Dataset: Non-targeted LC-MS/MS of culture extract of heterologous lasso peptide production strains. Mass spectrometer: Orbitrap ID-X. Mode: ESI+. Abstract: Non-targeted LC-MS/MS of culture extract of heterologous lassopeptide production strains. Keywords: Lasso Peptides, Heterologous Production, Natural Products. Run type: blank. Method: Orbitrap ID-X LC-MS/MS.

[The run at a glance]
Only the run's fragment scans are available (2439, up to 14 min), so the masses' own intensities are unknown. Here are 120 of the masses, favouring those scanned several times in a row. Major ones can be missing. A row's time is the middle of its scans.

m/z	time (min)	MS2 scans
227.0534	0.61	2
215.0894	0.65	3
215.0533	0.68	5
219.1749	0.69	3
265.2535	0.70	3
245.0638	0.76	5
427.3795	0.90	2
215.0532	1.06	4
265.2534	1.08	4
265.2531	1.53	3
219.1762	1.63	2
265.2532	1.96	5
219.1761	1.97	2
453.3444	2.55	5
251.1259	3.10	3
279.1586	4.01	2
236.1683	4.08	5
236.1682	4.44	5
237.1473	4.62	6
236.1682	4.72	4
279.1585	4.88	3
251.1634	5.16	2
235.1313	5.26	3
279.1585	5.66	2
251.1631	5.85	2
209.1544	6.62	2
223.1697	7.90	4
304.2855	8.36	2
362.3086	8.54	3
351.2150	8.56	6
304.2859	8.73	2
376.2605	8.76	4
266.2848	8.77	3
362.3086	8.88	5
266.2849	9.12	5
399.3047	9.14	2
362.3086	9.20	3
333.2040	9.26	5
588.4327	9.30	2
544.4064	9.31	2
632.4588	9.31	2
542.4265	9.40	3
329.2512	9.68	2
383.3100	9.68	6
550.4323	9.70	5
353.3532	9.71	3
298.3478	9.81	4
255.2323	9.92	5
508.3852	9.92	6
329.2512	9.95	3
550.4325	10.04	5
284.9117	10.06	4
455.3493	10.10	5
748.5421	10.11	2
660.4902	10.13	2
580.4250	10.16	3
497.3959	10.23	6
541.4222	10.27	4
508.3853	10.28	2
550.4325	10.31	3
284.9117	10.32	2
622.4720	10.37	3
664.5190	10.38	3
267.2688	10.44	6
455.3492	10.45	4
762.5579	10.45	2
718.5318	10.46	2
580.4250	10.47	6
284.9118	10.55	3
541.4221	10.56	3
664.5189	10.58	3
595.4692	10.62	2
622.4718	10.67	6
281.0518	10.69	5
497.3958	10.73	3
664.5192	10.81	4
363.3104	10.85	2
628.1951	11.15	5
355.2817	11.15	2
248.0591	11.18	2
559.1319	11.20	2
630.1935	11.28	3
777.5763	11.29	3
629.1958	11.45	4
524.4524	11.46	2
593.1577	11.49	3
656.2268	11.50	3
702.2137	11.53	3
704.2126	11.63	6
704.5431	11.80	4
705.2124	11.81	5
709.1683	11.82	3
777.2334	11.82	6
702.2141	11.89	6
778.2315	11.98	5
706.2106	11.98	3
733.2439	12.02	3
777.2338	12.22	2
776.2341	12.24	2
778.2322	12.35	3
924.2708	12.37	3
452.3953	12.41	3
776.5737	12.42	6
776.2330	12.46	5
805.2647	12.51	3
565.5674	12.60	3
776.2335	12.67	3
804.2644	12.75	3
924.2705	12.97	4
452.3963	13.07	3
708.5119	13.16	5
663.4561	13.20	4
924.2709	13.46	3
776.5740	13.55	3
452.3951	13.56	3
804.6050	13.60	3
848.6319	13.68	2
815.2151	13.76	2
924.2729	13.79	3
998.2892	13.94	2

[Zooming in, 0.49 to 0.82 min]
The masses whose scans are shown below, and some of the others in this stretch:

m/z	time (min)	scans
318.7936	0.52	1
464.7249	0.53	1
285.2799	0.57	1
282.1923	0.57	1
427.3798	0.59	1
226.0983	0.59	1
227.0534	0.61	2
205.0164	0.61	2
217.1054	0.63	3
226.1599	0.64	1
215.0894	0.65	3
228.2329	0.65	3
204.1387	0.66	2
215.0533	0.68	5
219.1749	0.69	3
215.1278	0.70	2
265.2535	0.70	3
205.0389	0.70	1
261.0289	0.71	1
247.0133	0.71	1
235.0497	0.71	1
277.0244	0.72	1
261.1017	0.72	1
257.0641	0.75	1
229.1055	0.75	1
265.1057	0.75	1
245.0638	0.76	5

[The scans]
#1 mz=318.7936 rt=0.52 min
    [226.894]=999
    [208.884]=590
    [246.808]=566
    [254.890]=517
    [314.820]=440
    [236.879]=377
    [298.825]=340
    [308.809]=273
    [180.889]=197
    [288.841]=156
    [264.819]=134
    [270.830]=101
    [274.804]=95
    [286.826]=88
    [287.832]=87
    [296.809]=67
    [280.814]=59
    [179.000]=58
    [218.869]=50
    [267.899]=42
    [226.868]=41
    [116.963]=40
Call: Reads as inorganic or metal-containing ion. Estimated probability 0.65.

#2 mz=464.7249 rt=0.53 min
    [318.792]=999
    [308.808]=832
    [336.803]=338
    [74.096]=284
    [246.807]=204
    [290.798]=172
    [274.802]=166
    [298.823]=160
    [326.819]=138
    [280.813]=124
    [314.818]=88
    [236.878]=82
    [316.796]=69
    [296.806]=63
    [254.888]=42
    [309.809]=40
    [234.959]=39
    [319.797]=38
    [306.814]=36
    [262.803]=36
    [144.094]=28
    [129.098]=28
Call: Reads as inorganic or metal-containing ion. Estimated probability 0.80.

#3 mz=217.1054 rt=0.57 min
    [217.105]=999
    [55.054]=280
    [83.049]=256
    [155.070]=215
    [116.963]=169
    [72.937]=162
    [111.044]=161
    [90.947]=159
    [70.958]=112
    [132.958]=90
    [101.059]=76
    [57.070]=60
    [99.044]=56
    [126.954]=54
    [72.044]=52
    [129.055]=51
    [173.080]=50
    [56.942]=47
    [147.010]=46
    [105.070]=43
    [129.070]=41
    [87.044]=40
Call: Best ion formula, uncertain: C9H14N4NaO+. This spectrum alone may not be enough to confirm it.

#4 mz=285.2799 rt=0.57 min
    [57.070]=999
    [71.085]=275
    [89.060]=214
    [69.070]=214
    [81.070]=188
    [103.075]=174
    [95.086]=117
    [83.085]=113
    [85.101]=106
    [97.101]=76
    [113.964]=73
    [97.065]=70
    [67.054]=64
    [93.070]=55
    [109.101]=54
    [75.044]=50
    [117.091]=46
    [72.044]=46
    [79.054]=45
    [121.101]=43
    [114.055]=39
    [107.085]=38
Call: Likely stearic acid, CCCCCCCCCCCCCCCCCC(=O)O or a close isomer (C18H36O2, [M+H]+). Estimated probability 0.82. Likely class: Fatty Acyls.
Possible structures for C18H36O2 [M+H]+ (probability): 26% stearic acid, CCCCCCCCCCCCCCCCCC(=O)O; 6% ethyl hexadecanoate, CCCCCCCCCCCCCCCC(=O)OCC; 68% something else
Assigned peaks: 121.101 = C9H13+; 117.091 = C6H13O2+; 109.101 = C8H13+; 103.075 = C5H11O2+; 97.101 = C7H13+; 97.065 = C6H9O+; 95.086 = C7H11+; 93.070 = C7H9+; 85.101 = C6H13+; 83.085 = C6H11+; 81.070 = C6H9+; 79.054 = C6H7+; 75.044 = C3H7O2+; 71.085 = C5H11+; 69.070 = C5H9+; 67.054 = C5H7+; 57.070 = C4H9+

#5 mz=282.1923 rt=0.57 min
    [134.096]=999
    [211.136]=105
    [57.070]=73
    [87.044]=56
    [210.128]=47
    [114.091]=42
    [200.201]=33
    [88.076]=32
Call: Formula candidates: C12H28NO6+ 0.51. Assuming C12H28NO6+: fragments: 87.044 C4H7O2+, 57.070 C4H9+. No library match.

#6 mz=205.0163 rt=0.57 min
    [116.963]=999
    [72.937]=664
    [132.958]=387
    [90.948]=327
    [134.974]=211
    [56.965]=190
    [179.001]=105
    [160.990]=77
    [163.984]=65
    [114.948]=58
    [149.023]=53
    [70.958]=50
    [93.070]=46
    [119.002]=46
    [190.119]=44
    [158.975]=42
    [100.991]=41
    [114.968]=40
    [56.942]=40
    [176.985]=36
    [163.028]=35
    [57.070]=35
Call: Reads as inorganic or metal-containing ion. Estimated probability 0.80.

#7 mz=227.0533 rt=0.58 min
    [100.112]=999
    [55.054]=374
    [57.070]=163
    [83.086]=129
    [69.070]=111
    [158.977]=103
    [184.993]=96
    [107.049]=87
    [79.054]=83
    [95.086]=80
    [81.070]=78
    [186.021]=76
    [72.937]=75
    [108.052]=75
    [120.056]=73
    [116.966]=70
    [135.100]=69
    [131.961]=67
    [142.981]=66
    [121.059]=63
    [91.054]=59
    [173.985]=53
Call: Best ion formula, uncertain: C8H12NaO6+. Another ion of the same compound would help confirm this. Some main peaks are unassigned, so the spectrum may be mixed.

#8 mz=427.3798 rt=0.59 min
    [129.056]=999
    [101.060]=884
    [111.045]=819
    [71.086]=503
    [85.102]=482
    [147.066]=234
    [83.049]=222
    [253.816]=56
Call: Likely formula C26H50O4 ([M+H]+, ion C26H51O4+). Estimated probability 0.99. Likely class: Fatty Acyls.
Possible structures for C26H50O4 [M+H]+ (probability): 18% bis(8-methylnonyl) hexanedioate, CC(C)CCCCCCCOC(=O)CCCCC(=O)OCCCCCCCC(C)C; 82% something else
Assigned peaks: 129.056 = C6H9O3+; 111.045 = C6H7O2+; 101.060 = C5H9O2+; 85.102 = C6H13+; 83.049 = C5H7O+; 71.086 = C5H11+

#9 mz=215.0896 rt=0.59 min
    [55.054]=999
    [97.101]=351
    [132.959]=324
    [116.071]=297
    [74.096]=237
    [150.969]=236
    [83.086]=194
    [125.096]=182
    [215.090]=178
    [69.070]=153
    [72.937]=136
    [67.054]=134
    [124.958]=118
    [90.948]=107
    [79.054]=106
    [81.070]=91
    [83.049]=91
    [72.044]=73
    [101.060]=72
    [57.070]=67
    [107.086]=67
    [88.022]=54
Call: Fragments with one fitting formula: 107.086 C8H11+, 97.101 C7H13+, 83.086 C6H11+, 81.070 C6H9+, 79.054 C6H7+, 72.044 C3H6NO+, 69.070 C5H9+, 67.054 C5H7+, 57.070 C4H9+, 55.054 C4H7+. No confident formula. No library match.

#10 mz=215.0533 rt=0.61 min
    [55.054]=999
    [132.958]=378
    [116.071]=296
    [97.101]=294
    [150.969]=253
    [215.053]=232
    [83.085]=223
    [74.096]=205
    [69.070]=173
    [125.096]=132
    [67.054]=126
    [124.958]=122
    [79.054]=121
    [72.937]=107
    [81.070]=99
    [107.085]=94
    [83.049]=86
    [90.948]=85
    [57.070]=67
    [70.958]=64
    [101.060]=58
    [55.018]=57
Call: Fragments with one fitting formula: 81.070 C6H9+, 79.054 C6H7+, 69.070 C5H9+, 67.054 C5H7+, 57.070 C4H9+, 55.054 C4H7+, 55.018 C3H3O+. No confident formula. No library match.

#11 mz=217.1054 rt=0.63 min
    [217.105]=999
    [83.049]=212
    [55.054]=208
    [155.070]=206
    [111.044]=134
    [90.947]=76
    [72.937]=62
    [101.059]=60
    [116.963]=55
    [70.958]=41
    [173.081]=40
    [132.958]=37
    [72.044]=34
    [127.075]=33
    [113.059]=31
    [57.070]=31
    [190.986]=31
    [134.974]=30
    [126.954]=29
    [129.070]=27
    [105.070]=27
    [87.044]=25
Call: Best ion formula, uncertain: C9H14N4NaO+. This spectrum alone may not be enough to confirm it.

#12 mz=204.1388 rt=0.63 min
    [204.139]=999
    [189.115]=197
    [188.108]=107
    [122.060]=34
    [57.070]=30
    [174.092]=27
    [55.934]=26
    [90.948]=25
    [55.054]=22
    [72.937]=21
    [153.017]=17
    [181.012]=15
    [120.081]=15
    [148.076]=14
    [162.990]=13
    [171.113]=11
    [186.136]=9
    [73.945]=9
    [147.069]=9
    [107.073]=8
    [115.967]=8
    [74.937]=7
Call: Likely formula C13H17NO ([M+H]+, ion C13H18NO+). Estimated probability 0.78.
Assigned peaks: 204.139 = C13H18NO+ (precursor); 189.115 = C12H15NO+•; 188.108 = C12H14NO+; 174.092 = C11H12NO+; 148.076 = C9H10NO+; 122.060 = C7H8NO+; 120.081 = C8H10N+; 57.070 = C4H9+; 55.054 = C4H7+

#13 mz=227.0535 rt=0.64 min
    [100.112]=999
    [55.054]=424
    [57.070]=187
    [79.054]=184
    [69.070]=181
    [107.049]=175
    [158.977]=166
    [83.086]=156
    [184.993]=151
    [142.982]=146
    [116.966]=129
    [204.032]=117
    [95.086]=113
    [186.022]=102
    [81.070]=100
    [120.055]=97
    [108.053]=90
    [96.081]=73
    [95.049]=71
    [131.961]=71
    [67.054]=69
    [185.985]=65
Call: Best ion formula, uncertain: C8H12NaO6+. Another ion of the same compound would help confirm this. Some main peaks are unassigned, so the spectrum may be mixed.

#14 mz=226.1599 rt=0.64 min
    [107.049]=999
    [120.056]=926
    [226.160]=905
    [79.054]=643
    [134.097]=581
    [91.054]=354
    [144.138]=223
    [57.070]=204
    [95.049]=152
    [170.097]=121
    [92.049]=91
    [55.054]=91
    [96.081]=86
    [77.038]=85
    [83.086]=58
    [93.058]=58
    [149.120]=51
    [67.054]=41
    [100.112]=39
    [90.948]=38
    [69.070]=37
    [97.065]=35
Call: Ion formula C16H20N+; adduct and structure open.

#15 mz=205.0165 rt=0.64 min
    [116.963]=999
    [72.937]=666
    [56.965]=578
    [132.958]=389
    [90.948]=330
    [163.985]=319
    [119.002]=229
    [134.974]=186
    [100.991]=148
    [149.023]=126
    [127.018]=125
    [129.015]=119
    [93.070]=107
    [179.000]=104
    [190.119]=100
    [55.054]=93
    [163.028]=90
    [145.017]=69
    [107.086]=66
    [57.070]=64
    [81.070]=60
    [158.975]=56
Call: Fragments with one fitting formula: 81.070 C6H9+, 55.054 C4H7+. No confident formula. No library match.

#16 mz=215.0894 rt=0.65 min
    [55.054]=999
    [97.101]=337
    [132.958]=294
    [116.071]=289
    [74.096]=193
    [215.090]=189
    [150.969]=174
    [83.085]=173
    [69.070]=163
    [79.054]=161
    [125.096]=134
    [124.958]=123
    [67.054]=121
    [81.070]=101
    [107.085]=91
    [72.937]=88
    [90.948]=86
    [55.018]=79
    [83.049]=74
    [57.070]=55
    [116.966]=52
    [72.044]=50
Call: Fragments with one fitting formula: 107.085 C8H11+, 97.101 C7H13+, 83.085 C6H11+, 81.070 C6H9+, 79.054 C6H7+, 72.044 C3H6NO+, 69.070 C5H9+, 67.054 C5H7+, 57.070 C4H9+, 55.054 C4H7+, 55.018 C3H3O+. No confident formula. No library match.

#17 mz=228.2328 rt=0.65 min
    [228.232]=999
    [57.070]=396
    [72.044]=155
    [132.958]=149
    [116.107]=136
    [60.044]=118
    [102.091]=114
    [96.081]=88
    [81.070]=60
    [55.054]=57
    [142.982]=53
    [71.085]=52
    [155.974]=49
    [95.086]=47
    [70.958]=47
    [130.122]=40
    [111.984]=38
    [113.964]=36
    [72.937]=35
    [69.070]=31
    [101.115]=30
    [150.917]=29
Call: Likely formula C14H29NO ([M+H]+, ion C14H30NO+). Estimated probability 0.95. Likely class: Fatty Acyls.
Possible structures for C14H29NO [M+H]+ (probability): 43% NN-Dimethyllauramide, CCCCCCCCCCCC(=O)N(C)C; 13% Tetradecanamide, CCCCCCCCCCCCCC(N)=O; 44% something else
Assigned peaks: 228.232 = C14H30NO+ (precursor); 130.122 = C7H16NO+; 116.107 = C6H14NO+; 102.091 = C5H12NO+; 96.081 = C6H10N+; 95.086 = C7H11+; 81.070 = C6H9+; 72.044 = C3H6NO+; 71.085 = C5H11+; 69.070 = C5H9+; 60.044 = C2H6NO+; 57.070 = C4H9+; 55.054 = C4H7+

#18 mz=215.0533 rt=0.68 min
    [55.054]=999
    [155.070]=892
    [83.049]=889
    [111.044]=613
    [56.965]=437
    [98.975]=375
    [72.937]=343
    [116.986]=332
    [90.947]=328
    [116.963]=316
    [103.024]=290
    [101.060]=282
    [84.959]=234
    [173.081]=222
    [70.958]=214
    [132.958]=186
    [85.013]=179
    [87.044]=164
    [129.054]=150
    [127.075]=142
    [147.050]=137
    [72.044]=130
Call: Fragments with one fitting formula: 87.044 C4H7O2+, 72.044 C3H6NO+, 55.054 C4H7+. No confident formula. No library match.

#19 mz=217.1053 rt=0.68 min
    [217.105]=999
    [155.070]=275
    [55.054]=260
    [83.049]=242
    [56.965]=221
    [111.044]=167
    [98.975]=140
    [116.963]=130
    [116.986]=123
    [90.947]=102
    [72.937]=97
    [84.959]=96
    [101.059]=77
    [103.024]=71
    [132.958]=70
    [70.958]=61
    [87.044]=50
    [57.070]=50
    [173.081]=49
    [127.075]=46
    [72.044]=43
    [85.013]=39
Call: Best ion formula, uncertain: C9H14N4NaO+. This spectrum alone may not be enough to confirm it.

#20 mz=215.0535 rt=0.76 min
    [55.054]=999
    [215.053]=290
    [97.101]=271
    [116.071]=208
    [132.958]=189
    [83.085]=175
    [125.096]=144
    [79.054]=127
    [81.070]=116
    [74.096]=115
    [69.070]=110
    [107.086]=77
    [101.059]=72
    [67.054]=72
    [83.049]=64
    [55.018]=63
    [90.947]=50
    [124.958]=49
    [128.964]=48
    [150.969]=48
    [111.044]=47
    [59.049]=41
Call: Fragments with one fitting formula: 81.070 C6H9+, 79.054 C6H7+, 69.070 C5H9+, 67.054 C5H7+, 55.054 C4H7+, 55.018 C3H3O+. No confident formula. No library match.

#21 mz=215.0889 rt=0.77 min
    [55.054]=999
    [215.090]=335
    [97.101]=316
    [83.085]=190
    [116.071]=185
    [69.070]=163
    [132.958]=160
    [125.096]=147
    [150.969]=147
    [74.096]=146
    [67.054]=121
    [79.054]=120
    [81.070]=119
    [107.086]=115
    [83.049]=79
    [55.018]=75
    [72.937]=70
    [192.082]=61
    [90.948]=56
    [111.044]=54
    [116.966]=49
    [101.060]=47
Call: Fragments with one fitting formula: 83.085 C6H11+, 79.054 C6H7+, 69.070 C5H9+, 55.054 C4H7+. No confident formula. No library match.

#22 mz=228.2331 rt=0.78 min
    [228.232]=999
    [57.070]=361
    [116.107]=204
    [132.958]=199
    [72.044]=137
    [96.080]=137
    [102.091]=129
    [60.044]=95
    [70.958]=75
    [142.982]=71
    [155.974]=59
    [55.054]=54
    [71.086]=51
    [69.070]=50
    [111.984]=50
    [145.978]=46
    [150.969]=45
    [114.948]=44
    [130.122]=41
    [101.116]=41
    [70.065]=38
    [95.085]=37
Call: Likely formula C14H29NO ([M+H]+, ion C14H30NO+). Estimated probability 0.91. Likely class: Fatty Acyls.
Possible structures for C14H29NO [M+H]+ (probability): 43% NN-Dimethyllauramide, CCCCCCCCCCCC(=O)N(C)C; 13% Tetradecanamide, CCCCCCCCCCCCCC(N)=O; 44% something else
Assigned peaks: 228.232 = C14H30NO+ (precursor); 130.122 = C7H16NO+; 116.107 = C6H14NO+; 102.091 = C5H12NO+; 96.080 = C6H10N+; 95.085 = C7H11+; 72.044 = C3H6NO+; 71.086 = C5H11+; 70.065 = C4H8N+; 69.070 = C5H9+; 60.044 = C2H6NO+; 57.070 = C4H9+; 55.054 = C4H7+

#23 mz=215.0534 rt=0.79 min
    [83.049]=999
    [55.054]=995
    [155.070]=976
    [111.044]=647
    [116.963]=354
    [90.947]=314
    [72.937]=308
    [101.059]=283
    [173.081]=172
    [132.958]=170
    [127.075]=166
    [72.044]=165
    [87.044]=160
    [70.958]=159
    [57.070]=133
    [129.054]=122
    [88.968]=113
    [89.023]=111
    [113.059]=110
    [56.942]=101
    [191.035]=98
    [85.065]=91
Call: Fragments with one fitting formula: 89.023 C3H5O3+, 87.044 C4H7O2+, 72.044 C3H6NO+, 57.070 C4H9+, 55.054 C4H7+. No confident formula. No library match.

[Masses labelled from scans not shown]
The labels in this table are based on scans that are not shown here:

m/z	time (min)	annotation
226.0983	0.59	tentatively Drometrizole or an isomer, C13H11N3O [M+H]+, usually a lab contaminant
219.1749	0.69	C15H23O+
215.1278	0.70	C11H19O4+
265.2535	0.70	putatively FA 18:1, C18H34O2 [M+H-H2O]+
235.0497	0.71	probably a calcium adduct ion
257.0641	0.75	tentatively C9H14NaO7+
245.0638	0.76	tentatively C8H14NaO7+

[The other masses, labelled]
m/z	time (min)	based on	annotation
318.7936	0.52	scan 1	probably an inorganic or metal-containing ion
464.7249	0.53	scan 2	probably an inorganic or metal-containing ion
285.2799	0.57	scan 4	likely stearic acid or an isomer, C18H36O2 [M+H]+
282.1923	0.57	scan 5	unknown
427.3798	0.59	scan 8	probably C26H50O4 [M+H]+
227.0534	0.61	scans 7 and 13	tentatively C8H12NaO6+ (the spectrum may be mixed)
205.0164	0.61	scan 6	probably an inorganic or metal-containing ion
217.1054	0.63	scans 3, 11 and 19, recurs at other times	tentatively C9H14N4NaO+ (perhaps background, or a peak's tail)
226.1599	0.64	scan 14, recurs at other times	probably C16H20N+ (perhaps background, or a peak's tail)
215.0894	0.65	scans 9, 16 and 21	unknown
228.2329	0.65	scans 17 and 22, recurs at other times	probably C14H29NO [M+H]+ (perhaps background, or a peak's tail)
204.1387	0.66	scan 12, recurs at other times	probably C13H17NO [M+H]+ (perhaps background, or a peak's tail)
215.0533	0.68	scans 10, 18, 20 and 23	unknown
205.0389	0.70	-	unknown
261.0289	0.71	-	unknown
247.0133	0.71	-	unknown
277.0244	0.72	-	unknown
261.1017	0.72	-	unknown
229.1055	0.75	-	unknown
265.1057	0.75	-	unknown